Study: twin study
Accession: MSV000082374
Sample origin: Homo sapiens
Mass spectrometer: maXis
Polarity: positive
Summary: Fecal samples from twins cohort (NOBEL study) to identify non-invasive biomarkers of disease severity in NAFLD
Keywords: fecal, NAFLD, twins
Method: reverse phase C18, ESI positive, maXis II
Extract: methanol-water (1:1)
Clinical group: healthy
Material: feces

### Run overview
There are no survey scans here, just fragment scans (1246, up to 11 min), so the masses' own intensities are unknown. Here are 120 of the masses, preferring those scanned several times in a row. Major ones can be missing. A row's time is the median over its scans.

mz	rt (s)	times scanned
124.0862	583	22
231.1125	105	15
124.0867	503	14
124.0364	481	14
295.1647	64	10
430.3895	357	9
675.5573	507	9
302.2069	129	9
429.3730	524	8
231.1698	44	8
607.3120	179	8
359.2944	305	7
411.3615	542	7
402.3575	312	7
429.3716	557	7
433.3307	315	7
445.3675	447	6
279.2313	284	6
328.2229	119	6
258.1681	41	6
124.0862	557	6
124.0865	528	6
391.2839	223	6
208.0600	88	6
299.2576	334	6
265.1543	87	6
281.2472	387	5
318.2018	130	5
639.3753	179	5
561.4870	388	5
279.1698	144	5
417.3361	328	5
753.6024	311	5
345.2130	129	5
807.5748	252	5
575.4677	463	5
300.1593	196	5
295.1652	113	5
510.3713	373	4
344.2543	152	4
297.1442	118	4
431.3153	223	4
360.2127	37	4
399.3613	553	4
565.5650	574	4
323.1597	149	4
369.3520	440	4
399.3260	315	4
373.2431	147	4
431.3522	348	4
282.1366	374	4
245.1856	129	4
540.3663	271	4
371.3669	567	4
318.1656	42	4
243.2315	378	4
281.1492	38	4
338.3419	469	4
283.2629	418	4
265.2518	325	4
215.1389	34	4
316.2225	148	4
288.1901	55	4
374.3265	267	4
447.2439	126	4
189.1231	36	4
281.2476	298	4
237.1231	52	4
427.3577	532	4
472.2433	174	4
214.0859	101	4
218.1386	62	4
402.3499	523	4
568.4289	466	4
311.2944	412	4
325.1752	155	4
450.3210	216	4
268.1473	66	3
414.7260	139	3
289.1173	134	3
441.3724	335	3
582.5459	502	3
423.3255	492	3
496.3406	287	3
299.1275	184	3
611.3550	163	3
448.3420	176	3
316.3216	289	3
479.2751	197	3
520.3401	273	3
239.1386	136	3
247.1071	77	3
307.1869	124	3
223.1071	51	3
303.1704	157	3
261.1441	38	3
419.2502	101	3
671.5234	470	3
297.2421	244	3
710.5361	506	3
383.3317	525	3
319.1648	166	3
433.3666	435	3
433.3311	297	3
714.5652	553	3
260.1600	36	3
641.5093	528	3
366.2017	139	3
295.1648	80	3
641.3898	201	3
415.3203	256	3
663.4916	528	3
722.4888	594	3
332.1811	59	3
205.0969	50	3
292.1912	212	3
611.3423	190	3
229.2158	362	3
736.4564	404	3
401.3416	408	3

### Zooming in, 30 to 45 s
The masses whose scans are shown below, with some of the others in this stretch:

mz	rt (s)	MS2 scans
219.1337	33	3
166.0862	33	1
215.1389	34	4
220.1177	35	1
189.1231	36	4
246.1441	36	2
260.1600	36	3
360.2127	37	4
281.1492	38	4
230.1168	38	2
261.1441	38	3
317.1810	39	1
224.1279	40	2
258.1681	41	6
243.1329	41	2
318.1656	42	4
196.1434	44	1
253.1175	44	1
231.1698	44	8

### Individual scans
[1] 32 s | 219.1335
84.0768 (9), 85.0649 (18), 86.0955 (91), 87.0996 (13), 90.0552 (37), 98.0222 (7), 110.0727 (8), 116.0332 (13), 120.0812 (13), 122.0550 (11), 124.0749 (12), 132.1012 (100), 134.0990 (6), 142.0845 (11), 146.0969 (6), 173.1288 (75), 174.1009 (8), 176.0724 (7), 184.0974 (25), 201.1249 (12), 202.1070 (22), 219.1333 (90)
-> C9H19N2O4+; most likely C9H18N2O4 as [M+H]+. No structure assigned. Estimated probability 0.99. Likely class: Carboxylic acids and derivatives.
Fragment ions: 219.1333 C9H19N2O4+ (precursor); 202.1070 C9H16NO4+; 184.0974 C9H14NO3+; 173.1288 C8H17N2O2+; 132.1012 C6H14NO2+; 124.0749 C7H10NO+; 120.0812 C8H10N+; 116.0332 C4H6NO3+; 98.0222 C4H4NO2+; 90.0552 C3H8NO2+; 86.0955 C5H12N+; 85.0649 C5H9O+
Ranked candidates for C9H18N2O4 [M+H]+: Serylleucine, CC(C)CC(NC(=O)C(N)CO)C(=O)O (0.18); Ser-Ile, CCC(C)C(NC(=O)C(N)CO)C(=O)O (0.05); CC(C)CC(NC(=O)C(O)CN)C(=O)O (0.03); not listed (0.74)

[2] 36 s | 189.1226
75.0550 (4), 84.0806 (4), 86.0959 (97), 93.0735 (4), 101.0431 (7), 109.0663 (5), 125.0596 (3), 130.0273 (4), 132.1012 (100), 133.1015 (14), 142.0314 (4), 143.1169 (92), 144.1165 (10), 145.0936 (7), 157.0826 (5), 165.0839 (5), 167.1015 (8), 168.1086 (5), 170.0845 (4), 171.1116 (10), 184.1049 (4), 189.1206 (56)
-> Neutral losses: H2O to 171.1116, CH2O2 to 143.1169. Ranked ion formulas (unconfirmed): C8H17N2O3+ 0.91. The first would be C8H16N2O3 as [M+H]+. Under C8H17N2O3+: peaks explained: 171.1116 C8H15N2O2+, 143.1169 C7H15N2O+, 132.1012 C6H14NO2+, 86.0959 C5H12N+. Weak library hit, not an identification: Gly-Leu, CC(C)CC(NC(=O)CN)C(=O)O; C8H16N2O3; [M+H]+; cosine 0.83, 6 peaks.

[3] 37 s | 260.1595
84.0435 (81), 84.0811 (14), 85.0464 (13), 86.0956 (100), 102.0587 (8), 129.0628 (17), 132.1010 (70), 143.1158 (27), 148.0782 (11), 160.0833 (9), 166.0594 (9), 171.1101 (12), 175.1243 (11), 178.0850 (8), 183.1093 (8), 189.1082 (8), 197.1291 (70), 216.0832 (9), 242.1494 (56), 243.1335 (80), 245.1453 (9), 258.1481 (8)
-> C11H22N3O4+; most likely C11H21N3O4 as [M+H]+. No structure assigned. Estimated probability 0.93. Likely class: Carboxylic acids and derivatives.
Fragment ions: 243.1335 C11H19N2O4+; 242.1494 C11H20N3O3+; 197.1291 C10H17N2O2+; 178.0850 C10H12NO2+; 132.1010 C6H14NO2+; 86.0956 C5H12N+; 84.0811 C5H10N+; 84.0435 C4H6NO+
Ranked candidates for C11H21N3O4 [M+H]+: Gln-Ile, CCC(C)C(NC(=O)C(N)CCC(N)=O)C(=O)O (0.13); Gln-Leu, CC(C)CC(NC(=O)C(N)CCC(N)=O)C(=O)O (0.04); not listed (0.83)

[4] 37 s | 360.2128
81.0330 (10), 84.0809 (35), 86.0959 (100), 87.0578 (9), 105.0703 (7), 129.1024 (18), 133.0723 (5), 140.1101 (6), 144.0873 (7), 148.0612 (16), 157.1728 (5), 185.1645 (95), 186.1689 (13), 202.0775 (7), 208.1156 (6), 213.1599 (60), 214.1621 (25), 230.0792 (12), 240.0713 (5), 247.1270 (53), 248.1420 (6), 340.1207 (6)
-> C16H30N3O6+; most likely C16H29N3O6 as [M+H]+. No structure assigned. Estimated probability 0.92.
Fragment ions: 247.1270 C10H19N2O5+; 230.0792 C10H14O6+•; 213.1599 C11H21N2O2+; 185.1645 C10H21N2O+; 129.1024 C6H13N2O+; 105.0703 C8H9+; 86.0959 C5H12N+; 84.0809 C5H10N+; 81.0330 C5H5O+
Ranked candidates for C16H29N3O6 [M+H]+: Leu-Val-Glu, CC(C)CC(N)C(=O)NC(C(=O)NC(CCC(=O)O)C(=O)O)C(C)C (0.18); Ile-Val-Glu, CCC(C)C(N)C(=O)NC(C(=O)NC(CCC(=O)O)C(=O)O)C(C)C (0.09); Val-Leu-Glu, CC(C)CC(NC(=O)C(N)C(C)C)C(=O)NC(CCC(=O)O)C(=O)O (0.04); not listed (0.69)

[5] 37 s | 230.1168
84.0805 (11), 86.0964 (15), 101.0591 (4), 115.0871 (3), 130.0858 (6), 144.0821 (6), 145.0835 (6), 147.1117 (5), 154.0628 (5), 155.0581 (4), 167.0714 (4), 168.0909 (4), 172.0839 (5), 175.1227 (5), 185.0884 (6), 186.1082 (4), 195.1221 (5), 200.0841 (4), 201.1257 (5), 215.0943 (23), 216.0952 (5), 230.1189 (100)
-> Ranked ion formulas (unconfirmed): C14H16NO2+ 0.57. The first would be C14H15NO2 as [M+H]+. Under C14H16NO2+: peaks explained: 130.0858 C6H12NO2+, 101.0591 C5H9O2+, 84.0805 C5H10N+.

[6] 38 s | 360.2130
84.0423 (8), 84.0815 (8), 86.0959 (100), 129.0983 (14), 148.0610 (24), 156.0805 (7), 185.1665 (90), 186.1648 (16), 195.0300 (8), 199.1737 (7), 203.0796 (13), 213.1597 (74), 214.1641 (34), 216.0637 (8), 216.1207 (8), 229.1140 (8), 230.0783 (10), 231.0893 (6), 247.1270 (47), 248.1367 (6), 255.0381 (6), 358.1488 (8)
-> C16H30N3O6+; most likely C16H29N3O6 as [M+H]+. No structure assigned. Estimated probability 0.73.
Fragment ions: 247.1270 C10H19N2O5+; 230.0783 C10H14O6+•; 213.1597 C11H21N2O2+; 156.0805 C11H10N+; 148.0610 C5H10NO4+; 86.0959 C5H12N+; 84.0815 C5H10N+
Ranked candidates for C16H29N3O6 [M+H]+: Leu-Val-Glu, CC(C)CC(N)C(=O)NC(C(=O)NC(CCC(=O)O)C(=O)O)C(C)C (0.22); Ile-Val-Glu, CCC(C)C(N)C(=O)NC(C(=O)NC(CCC(=O)O)C(=O)O)C(C)C (0.14); Val-Leu-Glu, CC(C)CC(NC(=O)C(N)C(C)C)C(=O)NC(CCC(=O)O)C(=O)O (0.05); Val-Ile-Glu, CCC(C)C(NC(=O)C(N)C(C)C)C(=O)NC(CCC(=O)O)C(=O)O (0.05); not listed (0.54)

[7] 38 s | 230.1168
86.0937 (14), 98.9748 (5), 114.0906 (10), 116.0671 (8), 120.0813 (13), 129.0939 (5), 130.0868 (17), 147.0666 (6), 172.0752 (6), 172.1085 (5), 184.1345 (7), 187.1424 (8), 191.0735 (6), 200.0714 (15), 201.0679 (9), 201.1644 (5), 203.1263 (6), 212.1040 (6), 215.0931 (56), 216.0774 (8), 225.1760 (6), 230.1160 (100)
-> C14H16NO2+; most likely C14H15NO2 as [M+H]+. No structure assigned. Estimated probability 0.76.
Fragment ions: 230.1160 C14H16NO2+ (precursor); 215.0931 C13H13NO2+•; 200.0714 C12H10NO2+; 172.0752 C11H10NO+; 147.0666 C9H9NO+•; 130.0868 C6H12NO2+; 120.0813 C8H10N+; 114.0906 C6H12NO+

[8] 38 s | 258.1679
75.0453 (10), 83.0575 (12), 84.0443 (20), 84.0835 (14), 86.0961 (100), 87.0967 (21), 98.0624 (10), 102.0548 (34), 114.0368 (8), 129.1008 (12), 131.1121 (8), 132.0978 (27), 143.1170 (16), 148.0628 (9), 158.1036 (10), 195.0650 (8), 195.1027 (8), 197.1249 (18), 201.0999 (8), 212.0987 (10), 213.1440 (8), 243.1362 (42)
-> Tentative composition C13H24NO4+. A better scan would help confirm this.

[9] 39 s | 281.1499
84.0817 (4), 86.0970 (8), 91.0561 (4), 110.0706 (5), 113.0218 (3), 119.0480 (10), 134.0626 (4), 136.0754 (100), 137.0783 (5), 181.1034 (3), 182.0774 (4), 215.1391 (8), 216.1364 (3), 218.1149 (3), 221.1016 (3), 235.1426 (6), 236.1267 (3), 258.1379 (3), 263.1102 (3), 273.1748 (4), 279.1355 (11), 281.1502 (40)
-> Tentatively Tyrosyl-Valine, CC(C)C(NC(=O)C(N)Cc1ccc(O)cc1)C(=O)O or a related isomer (C14H20N2O4, [M+H]+). Estimated probability 0.55. Likely class: Carboxylic acids and derivatives.
Fragment ions: 281.1502 C14H21N2O4+ (precursor); 235.1426 C13H19N2O2+; 215.1391 C10H19N2O3+; 136.0754 C8H10NO+; 119.0480 C8H7O+; 86.0970 C5H12N+

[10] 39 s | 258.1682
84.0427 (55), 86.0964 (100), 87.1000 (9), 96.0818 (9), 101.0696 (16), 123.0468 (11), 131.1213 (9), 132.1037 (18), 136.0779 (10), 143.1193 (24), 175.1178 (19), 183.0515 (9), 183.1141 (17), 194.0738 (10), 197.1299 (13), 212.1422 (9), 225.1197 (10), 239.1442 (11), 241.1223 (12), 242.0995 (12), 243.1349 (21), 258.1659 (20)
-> Tentative composition C13H24NO4+. The call may need more than this one scan.

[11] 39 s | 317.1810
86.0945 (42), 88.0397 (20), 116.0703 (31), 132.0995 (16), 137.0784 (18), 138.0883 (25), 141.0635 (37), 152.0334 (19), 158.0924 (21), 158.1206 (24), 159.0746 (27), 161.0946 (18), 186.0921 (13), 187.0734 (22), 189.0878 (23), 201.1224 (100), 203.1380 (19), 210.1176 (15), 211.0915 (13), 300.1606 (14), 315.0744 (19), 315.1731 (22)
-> Tentative composition C13H25N4O5+. The call may need more than this one scan. Estimated probability 0.59.
Fragment ions: 203.1380 C9H19N2O3+; 201.1224 C9H17N2O3+; 189.0878 C10H11N3O+•; 187.0734 C10H9N3O+•; 186.0921 C12H12NO+; 158.0924 C6H12N3O2+; 152.0334 C7H6NO3+; 116.0703 C5H10NO2+; 88.0397 C3H6NO2+
Ranked candidates for C13H24N4O5 [M+H]+: Gln-Ala-Val, CC(NC(=O)C(N)CCC(N)=O)C(=O)NC(C(=O)O)C(C)C (0.30); not listed (0.70)

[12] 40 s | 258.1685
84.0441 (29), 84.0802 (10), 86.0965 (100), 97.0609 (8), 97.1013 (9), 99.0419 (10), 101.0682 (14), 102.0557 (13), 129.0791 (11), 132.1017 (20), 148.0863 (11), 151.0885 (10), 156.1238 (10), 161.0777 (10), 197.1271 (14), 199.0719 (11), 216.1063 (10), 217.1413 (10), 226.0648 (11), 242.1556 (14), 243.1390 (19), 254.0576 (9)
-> Fragments with one fitting formula: 97.1013 C7H13+, 86.0965 C5H12N+, 84.0802 C5H10N+, 84.0441 C4H6NO+. Possible markers: 86.0965 (leucine or isoleucine immonium), 84.0441 (glutamate or glutamine fragment). Ranked ion formulas (unconfirmed): C13H24NO4+ 0.34.

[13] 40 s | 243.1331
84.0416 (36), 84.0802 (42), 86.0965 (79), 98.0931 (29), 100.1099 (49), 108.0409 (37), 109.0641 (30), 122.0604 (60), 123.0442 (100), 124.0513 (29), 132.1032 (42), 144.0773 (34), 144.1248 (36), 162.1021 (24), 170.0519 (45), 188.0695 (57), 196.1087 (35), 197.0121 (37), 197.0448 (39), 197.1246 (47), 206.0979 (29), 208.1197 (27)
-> Elutes with scan 3, and together they fit one molecule, C11H21N3O4, as [M+H]+ there and [M+H-NH3]+ here. The ion is then C11H19N2O4+.

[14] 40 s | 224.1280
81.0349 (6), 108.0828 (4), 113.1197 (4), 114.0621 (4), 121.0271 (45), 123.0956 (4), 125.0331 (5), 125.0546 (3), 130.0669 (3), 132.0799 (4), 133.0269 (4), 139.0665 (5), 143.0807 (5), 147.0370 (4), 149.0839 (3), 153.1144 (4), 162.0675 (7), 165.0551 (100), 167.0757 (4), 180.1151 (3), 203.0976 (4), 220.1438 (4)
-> Tentative composition C12H18NO3+. Estimated probability 0.88. Likely class: Benzene and substituted derivatives.
Fragment ions: 165.0551 C9H9O3+; 121.0271 C7H5O2+

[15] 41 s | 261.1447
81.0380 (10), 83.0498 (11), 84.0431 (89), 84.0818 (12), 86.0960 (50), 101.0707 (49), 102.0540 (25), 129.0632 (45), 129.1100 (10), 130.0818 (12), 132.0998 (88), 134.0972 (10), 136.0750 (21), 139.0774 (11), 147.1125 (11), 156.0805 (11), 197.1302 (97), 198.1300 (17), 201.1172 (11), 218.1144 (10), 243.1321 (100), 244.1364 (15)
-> C11H21N2O5+; most likely C11H20N2O5 as [M+H]+. No structure assigned. Estimated probability 0.74. Likely class: Carboxylic acids and derivatives. A better scan would help confirm this.
Fragment ions: 243.1321 C11H19N2O4+; 147.1125 C6H15N2O2+; 136.0750 C8H10NO+; 102.0540 C4H8NO2+; 101.0707 C4H9N2O+; 86.0960 C5H12N+; 84.0431 C4H6NO+; 83.0498 C5H7O+
Ranked candidates for C11H20N2O5 [M+H]+: glutamylisoleucine, CCC(C)C(NC(=O)C(N)CCC(=O)O)C(=O)O (0.06); Glu-Leu, CC(C)CC(NC(=O)C(N)CCC(=O)O)C(=O)O (0.05); gamma-Glutamylleucine, CC(C)CC(NC(=O)CCC(N)C(=O)O)C(=O)O (0.03); not listed (0.86)

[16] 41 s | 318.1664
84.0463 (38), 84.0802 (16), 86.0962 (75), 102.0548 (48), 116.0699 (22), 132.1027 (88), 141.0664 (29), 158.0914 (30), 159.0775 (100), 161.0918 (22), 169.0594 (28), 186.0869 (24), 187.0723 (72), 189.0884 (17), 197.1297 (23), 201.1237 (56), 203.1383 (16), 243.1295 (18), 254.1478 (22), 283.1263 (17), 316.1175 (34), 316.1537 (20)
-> Tentative composition C13H24N3O6+. Estimated probability 0.55.
Fragment ions: 283.1263 C13H19N2O5+; 254.1478 C12H20N3O3+; 203.1383 C9H19N2O3+; 201.1237 C9H17N2O3+; 189.0884 C10H11N3O+•; 187.0723 C10H9N3O+•; 186.0869 C7H12N3O3+; 169.0594 C7H9N2O3+; 161.0918 C6H13N2O3+; 159.0775 C9H9N3+•; 158.0914 C6H12N3O2+; 141.0664 C6H9N2O2+; 116.0699 C5H10NO2+; 102.0548 C4H8NO2+; 86.0962 C5H12N+; 84.0802 C5H10N+
Ranked candidates for C13H23N3O6 [M+H]+: Asp-Ala-Ile, CCC(C)C(NC(=O)C(C)NC(=O)C(N)CC(=O)O)C(=O)O (0.14); Gly-Glu-Leu, CC(C)CC(NC(=O)C(CCC(=O)O)NC(=O)CN)C(=O)O (0.07); Gly-Glu-Ile, CCC(C)C(NC(=O)C(CCC(=O)O)NC(=O)CN)C(=O)O (0.06); Ala-Asp-Leu, CC(C)CC(NC(=O)C(CC(=O)O)NC(=O)C(C)N)C(=O)O (0.05); Glu-Gly-Ile, CCC(C)C(NC(=O)CNC(=O)C(N)CCC(=O)O)C(=O)O (0.05); not listed (0.63)

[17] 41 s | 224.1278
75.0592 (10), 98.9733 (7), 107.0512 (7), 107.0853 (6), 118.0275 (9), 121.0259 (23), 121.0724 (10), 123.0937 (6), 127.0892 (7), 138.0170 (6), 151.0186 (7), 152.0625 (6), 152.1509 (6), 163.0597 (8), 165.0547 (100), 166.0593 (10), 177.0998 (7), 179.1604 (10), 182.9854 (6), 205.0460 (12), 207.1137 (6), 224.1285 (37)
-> Tentative composition C12H18NO3+. Estimated probability 0.80.
Fragment ions: 224.1285 C12H18NO3+ (precursor); 165.0547 C9H9O3+; 138.0170 C6H4NO3+; 118.0275 C7H4NO+; 107.0853 C8H11+

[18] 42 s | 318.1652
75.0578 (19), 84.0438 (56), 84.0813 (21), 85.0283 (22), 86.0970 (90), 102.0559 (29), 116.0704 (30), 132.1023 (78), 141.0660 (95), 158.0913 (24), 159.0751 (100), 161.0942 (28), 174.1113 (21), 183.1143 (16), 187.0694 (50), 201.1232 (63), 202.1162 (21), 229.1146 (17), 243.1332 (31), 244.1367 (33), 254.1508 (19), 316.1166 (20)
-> C13H24N3O6+; most likely C13H23N3O6 as [M+H]+. No structure assigned. Estimated probability 0.98.
Fragment ions: 254.1508 C12H20N3O3+; 243.1332 C11H19N2O4+; 201.1232 C9H17N2O3+; 187.0694 C7H11N2O4+; 174.1113 C8H16NO3+; 161.0942 C9H11N3+•; 159.0751 C6H11N2O3+; 158.0913 C6H12N3O2+; 141.0660 C6H9N2O2+; 132.1023 C6H14NO2+; 116.0704 C5H10NO2+; 86.0970 C5H12N+; 85.0283 C4H5O2+; 84.0813 C5H10N+; 84.0438 C4H6NO+
Ranked candidates for C13H23N3O6 [M+H]+: Gly-Glu-Leu, CC(C)CC(NC(=O)C(CCC(=O)O)NC(=O)CN)C(=O)O (0.12); Gly-Glu-Ile, CCC(C)C(NC(=O)C(CCC(=O)O)NC(=O)CN)C(=O)O (0.05); not listed (0.83)

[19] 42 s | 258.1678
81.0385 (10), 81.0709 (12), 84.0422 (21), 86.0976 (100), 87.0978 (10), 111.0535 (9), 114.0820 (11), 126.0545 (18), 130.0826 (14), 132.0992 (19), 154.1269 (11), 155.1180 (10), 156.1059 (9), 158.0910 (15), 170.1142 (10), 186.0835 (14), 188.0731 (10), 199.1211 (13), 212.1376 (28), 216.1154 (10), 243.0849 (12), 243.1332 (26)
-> Tentative composition C13H24NO4+. A better scan would help confirm this.

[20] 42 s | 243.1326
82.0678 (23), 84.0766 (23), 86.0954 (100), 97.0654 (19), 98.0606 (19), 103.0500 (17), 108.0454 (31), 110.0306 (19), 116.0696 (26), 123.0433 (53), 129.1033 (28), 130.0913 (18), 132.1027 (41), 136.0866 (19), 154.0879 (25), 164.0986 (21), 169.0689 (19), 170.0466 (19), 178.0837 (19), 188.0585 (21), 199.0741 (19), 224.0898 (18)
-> Comes out with scan 3, and together they fit one molecule, C11H21N3O4, as [M+H]+ there and [M+H-NH3]+ here. So this ion is probably C11H19N2O4+.

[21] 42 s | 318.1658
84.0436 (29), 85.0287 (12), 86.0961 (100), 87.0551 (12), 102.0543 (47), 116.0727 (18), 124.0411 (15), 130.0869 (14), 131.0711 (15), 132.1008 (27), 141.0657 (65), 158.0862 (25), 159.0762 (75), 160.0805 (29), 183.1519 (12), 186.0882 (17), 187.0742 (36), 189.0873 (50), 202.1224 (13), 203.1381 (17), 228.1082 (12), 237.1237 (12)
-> Tentative composition C13H24N3O6+. Estimated probability 0.56.
Fragment ions: 237.1237 C12H17N2O3+; 228.1082 C10H16N2O4+•; 203.1381 C9H19N2O3+; 189.0873 C7H13N2O4+; 187.0742 C12H11O2+; 159.0762 C6H11N2O3+; 141.0657 C6H9N2O2+; 132.1008 C6H14NO2+; 130.0869 C6H12NO2+; 102.0543 C4H8NO2+; 87.0551 C3H7N2O+; 86.0961 C5H12N+; 85.0287 C4H5O2+; 84.0436 C4H6NO+
Ranked candidates for C13H23N3O6 [M+H]+: Gly-Glu-Leu, CC(C)CC(NC(=O)C(CCC(=O)O)NC(=O)CN)C(=O)O (0.14); Leu-Glu-Gly, CC(C)CC(N)C(=O)NC(CCC(=O)O)C(=O)NCC(=O)O (0.09); Glu-Gly-Ile, CCC(C)C(NC(=O)CNC(=O)C(N)CCC(=O)O)C(=O)O (0.05); Gly-Glu-Ile, CCC(C)C(NC(=O)C(CCC(=O)O)NC(=O)CN)C(=O)O (0.04); not listed (0.68)

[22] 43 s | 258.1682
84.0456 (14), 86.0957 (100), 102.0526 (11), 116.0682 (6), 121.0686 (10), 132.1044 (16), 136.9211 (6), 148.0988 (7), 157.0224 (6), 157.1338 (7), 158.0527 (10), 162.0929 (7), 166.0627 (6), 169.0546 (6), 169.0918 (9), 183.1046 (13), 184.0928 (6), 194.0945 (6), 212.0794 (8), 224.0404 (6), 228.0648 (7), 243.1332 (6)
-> Tentative composition C13H24NO4+. A better scan would help confirm this. Estimated probability 0.80.
Fragment ions: 86.0957 C5H12N+

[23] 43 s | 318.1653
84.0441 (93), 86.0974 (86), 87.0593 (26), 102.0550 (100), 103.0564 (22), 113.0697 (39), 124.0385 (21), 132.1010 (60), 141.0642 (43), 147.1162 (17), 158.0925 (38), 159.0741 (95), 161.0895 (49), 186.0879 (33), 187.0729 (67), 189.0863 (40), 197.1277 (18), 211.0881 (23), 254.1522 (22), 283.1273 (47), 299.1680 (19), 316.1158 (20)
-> Tentative composition C13H24N3O6+. Estimated probability 0.55.
Fragment ions: 283.1273 C13H19N2O5+; 197.1277 C10H17N2O2+; 189.0863 C7H13N2O4+; 187.0729 C10H9N3O+•; 158.0925 C6H12N3O2+; 147.1162 C11H15+; 141.0642 C6H9N2O2+; 132.1010 C6H14NO2+; 124.0385 C6H6NO2+; 113.0697 C5H9N2O+; 102.0550 C4H8NO2+; 84.0441 C4H6NO+
Ranked candidates for C13H23N3O6 [M+H]+: Gly-Glu-Leu, CC(C)CC(NC(=O)C(CCC(=O)O)NC(=O)CN)C(=O)O (0.14); Glu-Gly-Ile, CCC(C)C(NC(=O)CNC(=O)C(N)CCC(=O)O)C(=O)O (0.05); Gly-Glu-Ile, CCC(C)C(NC(=O)C(CCC(=O)O)NC(=O)CN)C(=O)O (0.05); Glu-Gly-Leu, CC(C)CC(NC(=O)CNC(=O)C(N)CCC(=O)O)C(=O)O (0.05); not listed (0.71)

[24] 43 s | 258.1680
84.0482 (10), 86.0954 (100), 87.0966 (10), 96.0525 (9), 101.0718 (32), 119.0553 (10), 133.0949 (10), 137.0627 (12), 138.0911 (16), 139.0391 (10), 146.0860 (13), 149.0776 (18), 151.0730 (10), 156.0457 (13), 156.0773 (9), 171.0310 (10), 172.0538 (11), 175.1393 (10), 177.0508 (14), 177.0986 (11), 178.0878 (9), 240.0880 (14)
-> Tentative composition C13H24NO4+. A better scan would help confirm this. Some main peaks are unassigned, so the spectrum may be mixed.

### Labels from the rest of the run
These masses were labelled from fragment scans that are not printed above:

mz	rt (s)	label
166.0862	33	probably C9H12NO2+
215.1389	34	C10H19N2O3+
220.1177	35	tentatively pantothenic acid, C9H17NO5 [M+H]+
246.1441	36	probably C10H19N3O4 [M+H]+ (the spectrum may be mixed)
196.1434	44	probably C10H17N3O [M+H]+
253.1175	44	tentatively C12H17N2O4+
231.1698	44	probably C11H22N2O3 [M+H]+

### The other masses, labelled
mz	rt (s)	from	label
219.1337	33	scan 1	probably C9H18N2O4 [M+H]+
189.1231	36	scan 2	not assigned
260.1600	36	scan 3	probably C11H21N3O4 [M+H]+
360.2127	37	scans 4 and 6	probably C16H29N3O6 [M+H]+
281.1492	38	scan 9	tentatively Tyrosyl-Valine or an isomer, C14H20N2O4 [M+H]+
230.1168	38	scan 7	probably C14H15NO2 [M+H]+
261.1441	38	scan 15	probably C11H20N2O5 [M+H]+
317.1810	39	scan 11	tentatively C13H25N4O5+
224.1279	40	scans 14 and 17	tentatively C12H18NO3+
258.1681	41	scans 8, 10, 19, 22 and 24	tentatively C13H24NO4+
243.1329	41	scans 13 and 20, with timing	probably [M+H-NH3]+ of the molecule that gives 260.1600 (C11H21N3O4)
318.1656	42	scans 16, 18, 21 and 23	probably C13H23N3O6 [M+H]+

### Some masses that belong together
- At 36 s, 2 masses probably come from one molecule, C11H21N3O4: 260.1600 [M+H]+ and 243.1329 [M+H-NH3]+.